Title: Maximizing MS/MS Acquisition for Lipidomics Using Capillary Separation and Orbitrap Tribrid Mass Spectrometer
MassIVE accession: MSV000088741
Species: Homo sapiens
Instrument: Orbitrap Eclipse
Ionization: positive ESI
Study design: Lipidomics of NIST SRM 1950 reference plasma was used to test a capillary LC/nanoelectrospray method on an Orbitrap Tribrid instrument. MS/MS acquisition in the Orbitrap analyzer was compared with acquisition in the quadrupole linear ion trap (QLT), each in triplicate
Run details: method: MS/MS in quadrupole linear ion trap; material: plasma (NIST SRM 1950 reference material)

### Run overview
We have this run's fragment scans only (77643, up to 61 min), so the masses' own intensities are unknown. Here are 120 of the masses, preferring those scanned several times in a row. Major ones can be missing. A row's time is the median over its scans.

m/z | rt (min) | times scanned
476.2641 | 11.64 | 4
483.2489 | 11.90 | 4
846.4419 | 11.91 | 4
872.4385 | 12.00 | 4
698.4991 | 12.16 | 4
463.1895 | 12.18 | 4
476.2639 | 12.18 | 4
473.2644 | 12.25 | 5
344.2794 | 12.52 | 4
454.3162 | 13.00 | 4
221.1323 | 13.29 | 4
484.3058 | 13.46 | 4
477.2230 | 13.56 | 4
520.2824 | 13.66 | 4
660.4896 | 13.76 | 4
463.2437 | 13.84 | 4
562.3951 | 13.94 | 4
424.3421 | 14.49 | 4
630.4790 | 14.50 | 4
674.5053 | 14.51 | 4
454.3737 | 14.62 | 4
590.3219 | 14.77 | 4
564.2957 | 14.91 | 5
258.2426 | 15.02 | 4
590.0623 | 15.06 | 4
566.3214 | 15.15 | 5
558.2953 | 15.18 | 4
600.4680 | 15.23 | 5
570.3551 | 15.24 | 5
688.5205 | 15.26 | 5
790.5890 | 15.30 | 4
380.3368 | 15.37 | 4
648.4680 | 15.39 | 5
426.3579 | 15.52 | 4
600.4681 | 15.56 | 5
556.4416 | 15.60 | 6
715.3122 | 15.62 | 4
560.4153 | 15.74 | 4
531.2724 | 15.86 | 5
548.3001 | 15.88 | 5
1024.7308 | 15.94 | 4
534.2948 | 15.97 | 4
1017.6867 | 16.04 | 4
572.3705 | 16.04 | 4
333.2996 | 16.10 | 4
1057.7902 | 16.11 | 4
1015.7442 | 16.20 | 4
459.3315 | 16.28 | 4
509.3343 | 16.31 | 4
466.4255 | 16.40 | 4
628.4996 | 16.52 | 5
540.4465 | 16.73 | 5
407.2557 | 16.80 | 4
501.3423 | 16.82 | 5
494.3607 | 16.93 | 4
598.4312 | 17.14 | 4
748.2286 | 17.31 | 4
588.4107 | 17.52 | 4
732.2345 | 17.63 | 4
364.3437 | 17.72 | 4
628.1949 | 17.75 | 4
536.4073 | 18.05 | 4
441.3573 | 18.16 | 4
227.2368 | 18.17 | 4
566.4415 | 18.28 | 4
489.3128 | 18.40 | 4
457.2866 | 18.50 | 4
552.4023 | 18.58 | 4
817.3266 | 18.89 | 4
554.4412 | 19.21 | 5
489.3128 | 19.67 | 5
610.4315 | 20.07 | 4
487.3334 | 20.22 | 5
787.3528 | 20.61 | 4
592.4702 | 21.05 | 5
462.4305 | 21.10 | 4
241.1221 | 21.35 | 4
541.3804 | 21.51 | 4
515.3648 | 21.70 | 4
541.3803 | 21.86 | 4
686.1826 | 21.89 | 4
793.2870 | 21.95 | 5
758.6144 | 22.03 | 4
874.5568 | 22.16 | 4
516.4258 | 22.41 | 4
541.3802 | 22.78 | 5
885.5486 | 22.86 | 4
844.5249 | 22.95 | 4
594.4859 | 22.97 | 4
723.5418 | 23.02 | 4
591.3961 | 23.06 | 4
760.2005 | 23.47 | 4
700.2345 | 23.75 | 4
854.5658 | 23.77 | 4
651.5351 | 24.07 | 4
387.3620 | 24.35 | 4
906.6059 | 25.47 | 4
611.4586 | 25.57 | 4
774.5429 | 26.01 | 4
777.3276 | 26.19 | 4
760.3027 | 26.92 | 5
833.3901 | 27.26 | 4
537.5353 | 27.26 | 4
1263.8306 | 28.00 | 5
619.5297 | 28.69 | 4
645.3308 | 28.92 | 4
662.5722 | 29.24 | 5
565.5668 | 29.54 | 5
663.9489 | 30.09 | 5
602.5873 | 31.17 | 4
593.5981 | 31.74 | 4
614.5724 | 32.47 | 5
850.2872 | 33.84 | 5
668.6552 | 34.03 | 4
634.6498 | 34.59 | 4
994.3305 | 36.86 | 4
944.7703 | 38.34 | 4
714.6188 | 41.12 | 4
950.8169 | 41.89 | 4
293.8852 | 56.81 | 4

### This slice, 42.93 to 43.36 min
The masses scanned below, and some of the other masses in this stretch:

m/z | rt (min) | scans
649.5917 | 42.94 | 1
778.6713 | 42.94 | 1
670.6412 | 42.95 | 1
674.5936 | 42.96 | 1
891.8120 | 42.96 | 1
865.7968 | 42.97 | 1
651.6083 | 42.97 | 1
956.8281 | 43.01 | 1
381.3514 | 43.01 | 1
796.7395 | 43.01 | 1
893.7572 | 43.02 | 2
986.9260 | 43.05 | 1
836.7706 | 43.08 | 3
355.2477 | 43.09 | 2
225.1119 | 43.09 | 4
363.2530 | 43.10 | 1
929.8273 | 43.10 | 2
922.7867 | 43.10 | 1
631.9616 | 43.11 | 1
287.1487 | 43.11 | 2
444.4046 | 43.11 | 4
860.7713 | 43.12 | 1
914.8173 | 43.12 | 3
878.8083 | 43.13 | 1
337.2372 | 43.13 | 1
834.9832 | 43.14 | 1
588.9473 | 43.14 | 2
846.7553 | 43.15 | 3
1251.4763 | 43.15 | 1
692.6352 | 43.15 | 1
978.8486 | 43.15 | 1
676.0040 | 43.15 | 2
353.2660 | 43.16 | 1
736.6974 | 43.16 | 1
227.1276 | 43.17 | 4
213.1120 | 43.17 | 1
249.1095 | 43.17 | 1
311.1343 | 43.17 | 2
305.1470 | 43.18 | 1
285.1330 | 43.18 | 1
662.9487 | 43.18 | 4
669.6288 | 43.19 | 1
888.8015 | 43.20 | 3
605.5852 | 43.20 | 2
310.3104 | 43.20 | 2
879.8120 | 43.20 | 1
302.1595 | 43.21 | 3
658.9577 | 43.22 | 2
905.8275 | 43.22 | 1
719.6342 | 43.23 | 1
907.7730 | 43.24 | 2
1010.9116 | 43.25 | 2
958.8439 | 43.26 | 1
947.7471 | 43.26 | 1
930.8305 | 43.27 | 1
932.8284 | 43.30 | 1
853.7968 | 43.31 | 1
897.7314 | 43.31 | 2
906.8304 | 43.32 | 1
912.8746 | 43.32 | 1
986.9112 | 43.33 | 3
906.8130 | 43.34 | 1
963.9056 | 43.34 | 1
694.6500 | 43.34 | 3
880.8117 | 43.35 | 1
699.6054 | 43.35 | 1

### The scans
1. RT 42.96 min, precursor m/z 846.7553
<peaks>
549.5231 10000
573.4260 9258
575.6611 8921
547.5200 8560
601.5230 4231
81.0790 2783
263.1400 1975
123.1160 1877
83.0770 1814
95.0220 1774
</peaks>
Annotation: Best ion formula, uncertain: C53H100NO6+.

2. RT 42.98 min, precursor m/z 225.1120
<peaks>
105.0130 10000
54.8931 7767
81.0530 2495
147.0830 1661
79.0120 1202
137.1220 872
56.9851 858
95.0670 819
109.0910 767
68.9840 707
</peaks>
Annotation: The ion is C12H17O4+. This scan alone may not settle the call.

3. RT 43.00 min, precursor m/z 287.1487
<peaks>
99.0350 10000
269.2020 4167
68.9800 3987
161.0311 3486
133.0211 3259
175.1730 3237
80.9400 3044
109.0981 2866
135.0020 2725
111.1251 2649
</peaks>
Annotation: No annotation.

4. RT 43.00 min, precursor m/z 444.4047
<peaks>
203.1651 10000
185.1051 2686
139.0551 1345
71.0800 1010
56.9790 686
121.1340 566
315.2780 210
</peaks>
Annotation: Best ion formula, uncertain: C26H54NO4+. This scan alone may not settle the call.

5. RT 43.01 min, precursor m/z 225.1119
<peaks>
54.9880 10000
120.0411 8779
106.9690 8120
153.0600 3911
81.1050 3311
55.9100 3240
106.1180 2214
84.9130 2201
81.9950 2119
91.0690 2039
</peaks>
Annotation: The ion is C12H17O4+. This scan alone may not settle the call. Much of the strong signal is not assigned to this ion.

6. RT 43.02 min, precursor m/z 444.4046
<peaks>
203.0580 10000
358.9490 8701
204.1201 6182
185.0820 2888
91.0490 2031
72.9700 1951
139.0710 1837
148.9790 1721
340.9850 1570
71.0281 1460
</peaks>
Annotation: Best ion formula, uncertain: C26H54NO4+. Much of the strong signal is not assigned to this ion.

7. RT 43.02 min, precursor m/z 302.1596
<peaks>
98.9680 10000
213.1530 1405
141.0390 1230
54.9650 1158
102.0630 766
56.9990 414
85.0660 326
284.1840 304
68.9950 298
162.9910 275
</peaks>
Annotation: The ion is C14H24NO6+. This scan alone may not settle the call. Much of the strong signal is not assigned to this ion.

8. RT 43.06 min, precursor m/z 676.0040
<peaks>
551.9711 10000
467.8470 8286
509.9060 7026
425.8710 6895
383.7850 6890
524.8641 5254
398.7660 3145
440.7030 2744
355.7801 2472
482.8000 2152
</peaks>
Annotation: Likely inorganic or metal-containing ion.

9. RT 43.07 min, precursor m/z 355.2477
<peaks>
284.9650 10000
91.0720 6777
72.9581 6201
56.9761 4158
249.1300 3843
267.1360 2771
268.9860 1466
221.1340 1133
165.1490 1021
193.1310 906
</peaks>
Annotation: Likely siloxane background ion. This scan alone may not settle the call.

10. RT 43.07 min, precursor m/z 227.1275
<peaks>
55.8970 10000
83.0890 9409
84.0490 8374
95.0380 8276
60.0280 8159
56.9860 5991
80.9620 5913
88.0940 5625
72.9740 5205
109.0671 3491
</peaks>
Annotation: The ion is C12H19O4+. This scan alone may not settle the call. Much of the strong signal is not assigned to this ion.

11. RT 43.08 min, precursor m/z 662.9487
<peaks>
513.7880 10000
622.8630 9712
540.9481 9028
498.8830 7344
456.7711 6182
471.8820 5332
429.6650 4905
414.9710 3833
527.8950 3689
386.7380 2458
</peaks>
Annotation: Likely inorganic or metal-containing ion.

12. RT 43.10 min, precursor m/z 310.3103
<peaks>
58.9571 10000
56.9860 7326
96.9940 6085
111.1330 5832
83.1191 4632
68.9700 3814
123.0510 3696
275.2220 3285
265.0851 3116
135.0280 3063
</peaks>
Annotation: Best ion formula, uncertain: C20H40NO+. Much of the strong signal is not assigned to this ion.

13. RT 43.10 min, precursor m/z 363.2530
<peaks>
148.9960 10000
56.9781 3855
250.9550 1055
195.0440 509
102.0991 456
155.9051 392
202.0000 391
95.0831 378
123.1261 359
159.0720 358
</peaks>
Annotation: Best ion formula, uncertain: C22H35O4+. Much of the strong signal is not assigned to this ion.

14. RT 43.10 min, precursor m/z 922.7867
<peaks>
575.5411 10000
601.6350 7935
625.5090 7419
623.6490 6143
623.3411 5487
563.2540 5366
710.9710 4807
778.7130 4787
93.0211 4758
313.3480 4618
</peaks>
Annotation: The ion is C59H104NO6+.

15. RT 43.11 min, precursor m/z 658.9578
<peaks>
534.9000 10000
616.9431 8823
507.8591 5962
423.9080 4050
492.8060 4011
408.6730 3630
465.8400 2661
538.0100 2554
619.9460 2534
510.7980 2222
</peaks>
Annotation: Likely inorganic or metal-containing ion.

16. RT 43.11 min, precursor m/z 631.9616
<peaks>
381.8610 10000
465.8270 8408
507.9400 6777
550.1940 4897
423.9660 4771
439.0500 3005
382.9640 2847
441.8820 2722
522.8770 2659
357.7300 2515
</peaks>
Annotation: Likely inorganic or metal-containing ion.

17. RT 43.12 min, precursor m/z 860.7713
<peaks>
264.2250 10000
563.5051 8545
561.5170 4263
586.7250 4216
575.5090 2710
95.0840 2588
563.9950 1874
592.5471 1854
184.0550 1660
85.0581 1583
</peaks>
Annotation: Best ion formula, uncertain: C54H102NO6+. Much of the strong signal is not assigned to this ion.

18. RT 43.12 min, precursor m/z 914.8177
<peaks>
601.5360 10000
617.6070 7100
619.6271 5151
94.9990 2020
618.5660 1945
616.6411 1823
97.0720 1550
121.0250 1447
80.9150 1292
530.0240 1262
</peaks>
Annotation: The ion is C58H108NO6+.

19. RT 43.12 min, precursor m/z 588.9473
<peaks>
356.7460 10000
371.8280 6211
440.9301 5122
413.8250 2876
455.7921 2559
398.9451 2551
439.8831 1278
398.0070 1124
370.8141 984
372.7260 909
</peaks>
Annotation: Likely inorganic or metal-containing ion.

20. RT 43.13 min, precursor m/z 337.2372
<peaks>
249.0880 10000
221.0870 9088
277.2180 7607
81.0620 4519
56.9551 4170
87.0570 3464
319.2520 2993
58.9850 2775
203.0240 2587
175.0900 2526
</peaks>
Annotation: Best ion formula, uncertain: C20H33O4+. Much of the strong signal is not assigned to this ion.

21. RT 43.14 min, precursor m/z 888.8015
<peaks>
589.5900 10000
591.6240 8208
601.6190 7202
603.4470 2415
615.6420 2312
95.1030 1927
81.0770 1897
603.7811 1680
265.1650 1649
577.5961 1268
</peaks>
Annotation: Fragment formulas: 615.6420 C43H83O+, 589.5900 C40H77O2+. Best ion formula, uncertain: C56H106NO6+.

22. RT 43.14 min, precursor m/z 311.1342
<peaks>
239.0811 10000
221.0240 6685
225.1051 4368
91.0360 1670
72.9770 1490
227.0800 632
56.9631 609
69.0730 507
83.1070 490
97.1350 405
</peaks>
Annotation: Likely siloxane background ion. This scan alone may not settle the call.

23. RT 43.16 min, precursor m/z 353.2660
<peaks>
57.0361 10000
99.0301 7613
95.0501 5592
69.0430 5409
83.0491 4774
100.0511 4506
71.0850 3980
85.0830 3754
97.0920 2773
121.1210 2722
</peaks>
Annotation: No annotation.

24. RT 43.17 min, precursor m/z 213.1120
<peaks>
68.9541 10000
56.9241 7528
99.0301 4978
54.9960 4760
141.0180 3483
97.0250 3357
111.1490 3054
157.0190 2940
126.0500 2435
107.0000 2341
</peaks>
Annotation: No annotation.

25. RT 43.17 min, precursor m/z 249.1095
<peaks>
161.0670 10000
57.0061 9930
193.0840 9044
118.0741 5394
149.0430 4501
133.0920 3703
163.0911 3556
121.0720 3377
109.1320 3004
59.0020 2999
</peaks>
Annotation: The ion is C12H18NaO4+. This ion alone may not settle the call. Much of the strong signal is not assigned to this ion.

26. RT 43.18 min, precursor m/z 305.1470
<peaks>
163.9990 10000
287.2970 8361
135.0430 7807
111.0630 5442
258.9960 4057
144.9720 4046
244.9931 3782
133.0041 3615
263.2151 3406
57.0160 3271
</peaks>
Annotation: Best ion formula, uncertain: C14H22N2NaO4+. This ion alone may not settle the call. Much of the strong signal is not assigned to this ion.

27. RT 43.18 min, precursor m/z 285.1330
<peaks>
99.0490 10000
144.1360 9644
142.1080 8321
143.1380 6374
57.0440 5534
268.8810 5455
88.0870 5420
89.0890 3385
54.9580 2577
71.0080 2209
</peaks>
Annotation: No confident match or formula.

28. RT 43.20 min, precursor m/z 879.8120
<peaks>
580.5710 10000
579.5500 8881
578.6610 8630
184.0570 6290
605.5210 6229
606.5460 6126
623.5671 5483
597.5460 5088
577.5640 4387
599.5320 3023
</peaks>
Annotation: Best ion formula, uncertain: C54H107N2O6+. This ion alone may not settle the call.

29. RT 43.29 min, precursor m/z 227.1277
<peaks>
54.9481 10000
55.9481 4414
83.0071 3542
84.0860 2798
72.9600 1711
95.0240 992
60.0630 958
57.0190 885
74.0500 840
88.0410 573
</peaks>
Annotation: The ion is C12H19O4+. This scan alone may not settle the call. Much of the strong signal is not assigned to this ion.

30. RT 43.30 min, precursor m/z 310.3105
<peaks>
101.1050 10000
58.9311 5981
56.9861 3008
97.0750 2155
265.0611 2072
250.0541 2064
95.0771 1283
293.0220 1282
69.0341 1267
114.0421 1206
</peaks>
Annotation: Best ion formula, uncertain: C20H40NO+. Much of the strong signal is not assigned to this ion.

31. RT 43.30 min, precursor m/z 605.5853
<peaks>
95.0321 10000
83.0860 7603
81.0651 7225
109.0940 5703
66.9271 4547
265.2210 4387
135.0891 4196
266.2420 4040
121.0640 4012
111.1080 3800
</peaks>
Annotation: No confident match or formula.

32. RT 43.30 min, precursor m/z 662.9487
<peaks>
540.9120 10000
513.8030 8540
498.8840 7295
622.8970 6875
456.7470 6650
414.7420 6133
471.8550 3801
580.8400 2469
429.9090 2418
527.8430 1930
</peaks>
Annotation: Likely inorganic or metal-containing ion.

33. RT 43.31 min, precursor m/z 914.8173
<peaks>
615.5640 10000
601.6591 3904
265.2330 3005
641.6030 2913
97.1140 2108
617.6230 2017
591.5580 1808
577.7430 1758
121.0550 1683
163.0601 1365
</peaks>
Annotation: Best ion formula, uncertain: C58H108NO6+.

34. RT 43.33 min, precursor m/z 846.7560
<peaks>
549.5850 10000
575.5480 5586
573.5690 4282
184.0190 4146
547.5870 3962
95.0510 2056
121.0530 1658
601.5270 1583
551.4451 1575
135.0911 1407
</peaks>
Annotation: Best ion formula, uncertain: C53H100NO6+.

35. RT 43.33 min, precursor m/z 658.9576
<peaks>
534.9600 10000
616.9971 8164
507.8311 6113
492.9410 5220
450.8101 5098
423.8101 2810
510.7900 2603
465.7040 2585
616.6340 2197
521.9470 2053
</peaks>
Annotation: Likely inorganic or metal-containing ion.

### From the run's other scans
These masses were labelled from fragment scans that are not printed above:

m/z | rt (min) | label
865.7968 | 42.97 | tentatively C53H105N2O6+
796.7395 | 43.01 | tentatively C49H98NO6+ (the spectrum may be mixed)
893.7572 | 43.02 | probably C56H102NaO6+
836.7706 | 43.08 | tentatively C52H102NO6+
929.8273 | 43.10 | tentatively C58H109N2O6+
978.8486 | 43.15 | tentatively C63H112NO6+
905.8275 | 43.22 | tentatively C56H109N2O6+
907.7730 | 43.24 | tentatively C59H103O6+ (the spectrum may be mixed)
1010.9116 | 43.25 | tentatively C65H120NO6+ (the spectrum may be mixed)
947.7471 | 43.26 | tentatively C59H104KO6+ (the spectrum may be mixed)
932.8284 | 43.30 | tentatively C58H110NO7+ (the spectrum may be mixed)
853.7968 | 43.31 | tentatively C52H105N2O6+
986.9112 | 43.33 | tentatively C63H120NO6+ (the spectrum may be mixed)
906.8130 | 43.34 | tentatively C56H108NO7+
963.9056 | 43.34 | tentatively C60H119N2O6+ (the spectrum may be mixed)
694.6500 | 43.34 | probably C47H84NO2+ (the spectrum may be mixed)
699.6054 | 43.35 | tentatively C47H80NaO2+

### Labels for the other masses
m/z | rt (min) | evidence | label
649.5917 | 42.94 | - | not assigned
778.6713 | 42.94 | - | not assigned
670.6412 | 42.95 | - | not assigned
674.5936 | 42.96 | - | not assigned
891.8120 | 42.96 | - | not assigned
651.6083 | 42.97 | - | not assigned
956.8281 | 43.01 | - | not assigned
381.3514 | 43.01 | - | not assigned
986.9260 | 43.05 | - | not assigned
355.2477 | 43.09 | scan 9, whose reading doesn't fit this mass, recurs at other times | not assigned (perhaps background, or a peak's tail)
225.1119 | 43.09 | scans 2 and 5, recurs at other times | probably C12H17O4+ (perhaps background, or a peak's tail)
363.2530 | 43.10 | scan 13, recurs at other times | tentatively C22H35O4+ (the spectrum may be mixed) (perhaps background, or a peak's tail)
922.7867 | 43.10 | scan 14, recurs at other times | probably C59H104NO6+ (perhaps background, or a peak's tail)
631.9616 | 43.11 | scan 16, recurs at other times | probably an inorganic or metal-containing ion (perhaps background, or a peak's tail)
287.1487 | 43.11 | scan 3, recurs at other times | not assigned (perhaps background, or a peak's tail)
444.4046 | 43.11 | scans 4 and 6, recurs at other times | tentatively C26H54NO4+ (perhaps background, or a peak's tail)
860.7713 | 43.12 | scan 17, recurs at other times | tentatively C54H102NO6+ (the spectrum may be mixed) (perhaps background, or a peak's tail)
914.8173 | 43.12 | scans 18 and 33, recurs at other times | probably C58H108NO6+ (perhaps background, or a peak's tail)
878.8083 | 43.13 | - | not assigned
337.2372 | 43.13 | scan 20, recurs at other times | tentatively C20H33O4+ (the spectrum may be mixed) (perhaps background, or a peak's tail)
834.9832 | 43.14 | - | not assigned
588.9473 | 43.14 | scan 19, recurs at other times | probably an inorganic or metal-containing ion (perhaps background, or a peak's tail)
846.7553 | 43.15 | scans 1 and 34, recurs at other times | tentatively C53H100NO6+ (perhaps background, or a peak's tail)
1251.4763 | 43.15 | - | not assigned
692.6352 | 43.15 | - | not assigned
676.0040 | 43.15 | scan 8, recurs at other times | probably an inorganic or metal-containing ion (perhaps background, or a peak's tail)
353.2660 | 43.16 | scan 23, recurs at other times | not assigned (perhaps background, or a peak's tail)
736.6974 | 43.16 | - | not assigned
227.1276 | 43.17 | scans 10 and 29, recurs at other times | probably C12H19O4+ (the spectrum may be mixed) (perhaps background, or a peak's tail)
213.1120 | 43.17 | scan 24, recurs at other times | not assigned (perhaps background, or a peak's tail)
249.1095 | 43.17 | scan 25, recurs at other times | probably C12H18NaO4+ (the spectrum may be mixed) (perhaps background, or a peak's tail)
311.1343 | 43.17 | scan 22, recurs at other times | probably a siloxane background ion (perhaps background, or a peak's tail)
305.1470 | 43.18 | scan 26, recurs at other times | tentatively C14H22N2NaO4+ (the spectrum may be mixed) (perhaps background, or a peak's tail)
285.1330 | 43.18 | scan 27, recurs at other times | not assigned (perhaps background, or a peak's tail)
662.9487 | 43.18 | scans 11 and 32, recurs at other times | probably an inorganic or metal-containing ion (perhaps background, or a peak's tail)
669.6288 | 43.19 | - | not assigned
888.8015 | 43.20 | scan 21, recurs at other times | tentatively C56H106NO6+ (perhaps background, or a peak's tail)
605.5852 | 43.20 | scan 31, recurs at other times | not assigned (perhaps background, or a peak's tail)
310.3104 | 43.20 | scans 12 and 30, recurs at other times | tentatively C20H40NO+ (the spectrum may be mixed) (perhaps background, or a peak's tail)
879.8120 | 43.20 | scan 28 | tentatively C54H107N2O6+
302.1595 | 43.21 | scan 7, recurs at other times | probably C14H24NO6+ (the spectrum may be mixed) (perhaps background, or a peak's tail)
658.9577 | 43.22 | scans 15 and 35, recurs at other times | probably an inorganic or metal-containing ion (perhaps background, or a peak's tail)
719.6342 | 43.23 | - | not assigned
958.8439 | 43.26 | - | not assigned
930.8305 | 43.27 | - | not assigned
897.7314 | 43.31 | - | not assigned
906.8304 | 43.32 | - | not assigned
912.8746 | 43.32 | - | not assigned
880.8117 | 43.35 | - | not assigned